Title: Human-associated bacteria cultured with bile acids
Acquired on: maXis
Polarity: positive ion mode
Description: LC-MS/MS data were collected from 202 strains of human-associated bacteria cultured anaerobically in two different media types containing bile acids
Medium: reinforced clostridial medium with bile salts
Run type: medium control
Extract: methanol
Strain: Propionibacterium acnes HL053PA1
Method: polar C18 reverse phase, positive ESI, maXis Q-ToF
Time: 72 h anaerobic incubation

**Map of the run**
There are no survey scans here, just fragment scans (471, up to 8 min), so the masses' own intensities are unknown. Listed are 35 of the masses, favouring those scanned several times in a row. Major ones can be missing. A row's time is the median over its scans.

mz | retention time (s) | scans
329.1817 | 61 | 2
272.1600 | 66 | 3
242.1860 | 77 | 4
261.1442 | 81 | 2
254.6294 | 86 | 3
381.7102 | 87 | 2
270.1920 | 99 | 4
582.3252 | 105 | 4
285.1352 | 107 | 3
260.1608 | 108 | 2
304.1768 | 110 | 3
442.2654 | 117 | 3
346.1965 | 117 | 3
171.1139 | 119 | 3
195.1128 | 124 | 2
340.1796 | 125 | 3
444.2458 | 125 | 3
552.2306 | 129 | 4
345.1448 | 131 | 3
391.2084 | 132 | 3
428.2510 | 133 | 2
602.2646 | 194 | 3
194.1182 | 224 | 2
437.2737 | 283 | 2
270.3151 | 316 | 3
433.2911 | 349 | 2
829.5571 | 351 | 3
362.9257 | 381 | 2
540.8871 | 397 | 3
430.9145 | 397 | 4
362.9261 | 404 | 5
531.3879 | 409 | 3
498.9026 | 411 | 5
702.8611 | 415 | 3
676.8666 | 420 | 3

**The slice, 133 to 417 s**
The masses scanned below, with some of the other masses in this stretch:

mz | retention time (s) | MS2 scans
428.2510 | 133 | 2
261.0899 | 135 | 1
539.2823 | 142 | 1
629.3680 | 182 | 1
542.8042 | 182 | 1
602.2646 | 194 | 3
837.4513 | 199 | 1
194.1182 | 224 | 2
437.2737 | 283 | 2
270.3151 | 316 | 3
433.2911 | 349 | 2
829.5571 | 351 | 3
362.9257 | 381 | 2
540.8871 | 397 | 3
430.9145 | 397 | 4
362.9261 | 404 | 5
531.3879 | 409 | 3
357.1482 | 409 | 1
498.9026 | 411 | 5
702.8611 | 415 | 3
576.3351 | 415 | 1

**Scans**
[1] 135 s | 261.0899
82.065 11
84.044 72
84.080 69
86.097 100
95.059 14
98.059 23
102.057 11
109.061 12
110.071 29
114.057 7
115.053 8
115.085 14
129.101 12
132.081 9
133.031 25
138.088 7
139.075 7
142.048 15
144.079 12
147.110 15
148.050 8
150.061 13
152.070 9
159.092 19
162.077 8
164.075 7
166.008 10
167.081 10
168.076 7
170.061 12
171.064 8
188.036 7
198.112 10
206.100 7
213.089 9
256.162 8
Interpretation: Tentatively PyroGlu-Met, CSCCC(NC(=O)C1CCC(=O)N1)C(=O)O or a related isomer (C10H16N2O4S, [M+H]+). This scan alone may not settle the call. (p = 0.53).
Fragment ions:
82.065 C5H8N+
84.044 C4H6NO+
84.080 C5H10N+
86.097 C5H12N+
109.061 C2H9N2O3+
129.101 C6H13N2O+
132.081 C9H10N+
133.031 C5H9O2S+
139.075 C8H11O2+
152.070 C8H10NO2+
159.092 C10H11N2+
162.077 C6H12NO4+
166.008 C8H6O2S+•
167.081 C8H11N2O2+
171.064 C8H11O4+
198.112 C10H16NO3+
Possible structures for C10H16N2O4S [M+H]+ (probability):
PyroGlu-Met, CSCCC(NC(=O)C1CCC(=O)N1)C(=O)O, p=11%
none of these, p=89%

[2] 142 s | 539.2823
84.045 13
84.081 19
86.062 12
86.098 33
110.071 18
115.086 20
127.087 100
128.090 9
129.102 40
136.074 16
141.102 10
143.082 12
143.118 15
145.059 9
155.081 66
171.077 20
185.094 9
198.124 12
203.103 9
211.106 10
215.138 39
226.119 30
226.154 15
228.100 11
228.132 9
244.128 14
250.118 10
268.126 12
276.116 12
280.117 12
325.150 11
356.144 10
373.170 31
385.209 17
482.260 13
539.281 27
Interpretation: C24H39N6O8+; most likely C24H38N6O8 as [M+H]+. No structure assigned. (p = 0.75).
Fragment ions:
84.045 C4H6NO+
84.081 C5H10N+
110.071 C5H8N3+
115.086 C5H11N2O+
127.087 C6H11N2O+
129.102 C6H13N2O+
136.074 C6H8N4+•
141.102 C7H13N2O+
143.082 C6H11N2O2+
143.118 C7H15N2O+
155.081 C7H11N2O2+
171.077 C7H11N2O3+
198.124 C9H16N3O2+
215.138 C10H19N2O3+
226.119 C10H16N3O3+
226.154 C11H20N3O2+
250.118 C12H16N3O3+
276.116 C5H18N5O8+
325.150 C14H21N4O5+
373.170 C15H25N4O7+
385.209 C17H29N4O6+
482.260 C22H36N5O7+
539.281 C24H39N6O8+ precursor
Possible structures for C24H38N6O8 [M+H]+ (probability):
CC(C)C(NC(=O)C1CCCN1C(=O)CNC(=O)C1CC(O)CN1C(=O)C1CCCN1C(=O)CN)C(=O)O (in silico), p=12%
none of these, p=88%

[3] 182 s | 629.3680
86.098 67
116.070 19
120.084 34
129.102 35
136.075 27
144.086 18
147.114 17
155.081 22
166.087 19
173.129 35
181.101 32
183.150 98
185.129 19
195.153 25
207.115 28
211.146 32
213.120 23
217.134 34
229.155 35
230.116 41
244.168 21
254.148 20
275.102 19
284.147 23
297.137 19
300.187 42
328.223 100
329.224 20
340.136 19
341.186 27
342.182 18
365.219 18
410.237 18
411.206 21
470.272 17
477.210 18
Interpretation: Tentative composition C32H49N6O7+. This scan alone may not settle the call. (p = 0.73).
Fragment ions:
116.070 C5H10NO2+
129.102 C6H13N2O+
136.075 C6H8N4+•
155.081 C7H11N2O2+
166.087 C9H12NO2+
173.129 C8H17N2O2+
181.101 C14H13+
183.150 C10H19N2O+
185.129 C9H17N2O2+
213.120 C5H17N4O5+
217.134 C13H17N2O+
229.155 C11H21N2O3+
275.102 C14H15N2O4+
284.147 C12H20N4O4+•
297.137 C21H17N2+
300.187 C9H26N5O6+
328.223 C16H30N3O4+
340.136 C14H20N4O6+•
341.186 C20H25N2O3+
342.182 C19H24N3O3+
365.219 C18H29N4O4+
411.206 C24H29NO5+•
477.210 C21H29N6O7+
Possible structures for C32H48N6O7 [M+H]+ (probability):
CCC(C)C(NC(=O)C1CCCN1C(=O)C(Cc1ccccc1)NC(=O)C1CCCN1C(=O)CN)C(=O)NC(C(=O)O)C(C)C, p=9%
CCC(C)C(NC(=O)C(NC(=O)C1CCCN1C(=O)C(Cc1ccccc1)NC(=O)C1CCCN1C(=O)CN)C(C)C)C(=O)O, p=4%
none of these, p=87%

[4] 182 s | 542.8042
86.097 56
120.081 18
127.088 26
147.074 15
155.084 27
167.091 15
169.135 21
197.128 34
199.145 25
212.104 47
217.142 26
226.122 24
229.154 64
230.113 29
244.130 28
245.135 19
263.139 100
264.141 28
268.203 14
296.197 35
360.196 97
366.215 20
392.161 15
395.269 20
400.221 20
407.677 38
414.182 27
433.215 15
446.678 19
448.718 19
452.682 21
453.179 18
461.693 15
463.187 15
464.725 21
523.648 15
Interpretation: Small ions: 120.081 C8H10N+, 86.097 C5H12N+.

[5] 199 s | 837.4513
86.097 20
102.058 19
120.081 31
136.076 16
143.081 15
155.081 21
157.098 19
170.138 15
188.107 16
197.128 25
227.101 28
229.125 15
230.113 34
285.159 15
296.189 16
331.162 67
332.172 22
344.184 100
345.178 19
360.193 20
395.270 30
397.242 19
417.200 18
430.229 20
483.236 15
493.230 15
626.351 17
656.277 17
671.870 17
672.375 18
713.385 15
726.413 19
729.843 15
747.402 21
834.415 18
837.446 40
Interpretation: Small ions: 143.081 C6H11N2O2+, 136.076 C8H10NO+, 120.081 C8H10N+, 86.097 C5H12N+.

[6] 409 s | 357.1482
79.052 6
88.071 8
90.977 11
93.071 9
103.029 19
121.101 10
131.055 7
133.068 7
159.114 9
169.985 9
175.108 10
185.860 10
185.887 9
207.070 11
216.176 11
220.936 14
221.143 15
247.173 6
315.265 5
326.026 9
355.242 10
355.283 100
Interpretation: Small ions: 121.101 C9H13+, 93.071 C7H9+.

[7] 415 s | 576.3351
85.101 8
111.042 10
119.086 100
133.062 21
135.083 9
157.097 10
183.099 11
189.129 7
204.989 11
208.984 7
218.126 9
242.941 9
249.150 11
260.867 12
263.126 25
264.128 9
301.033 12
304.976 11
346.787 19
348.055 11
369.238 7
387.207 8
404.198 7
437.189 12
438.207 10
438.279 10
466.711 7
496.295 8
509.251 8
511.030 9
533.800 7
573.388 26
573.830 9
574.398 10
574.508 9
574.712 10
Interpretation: Small ions: 119.086 C9H11+, 85.101 C6H13+.

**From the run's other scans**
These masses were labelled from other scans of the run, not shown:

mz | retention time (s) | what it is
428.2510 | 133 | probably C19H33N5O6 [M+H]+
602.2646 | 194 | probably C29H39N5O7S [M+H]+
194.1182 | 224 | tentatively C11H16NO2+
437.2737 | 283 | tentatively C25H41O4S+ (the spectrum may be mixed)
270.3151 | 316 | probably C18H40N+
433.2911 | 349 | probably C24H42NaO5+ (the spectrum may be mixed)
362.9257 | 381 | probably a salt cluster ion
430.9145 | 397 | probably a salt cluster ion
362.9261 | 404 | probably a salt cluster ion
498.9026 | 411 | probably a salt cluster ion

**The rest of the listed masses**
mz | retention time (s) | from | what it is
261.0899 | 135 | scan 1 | tentatively PyroGlu-Met or an isomer, C10H16N2O4S [M+H]+
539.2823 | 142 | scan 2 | probably C24H38N6O8 [M+H]+
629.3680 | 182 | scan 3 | tentatively C32H49N6O7+
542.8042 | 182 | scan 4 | unknown
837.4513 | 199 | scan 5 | unknown
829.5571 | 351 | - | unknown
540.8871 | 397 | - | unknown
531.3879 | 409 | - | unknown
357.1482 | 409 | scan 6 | unknown
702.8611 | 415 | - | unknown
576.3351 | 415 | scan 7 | unknown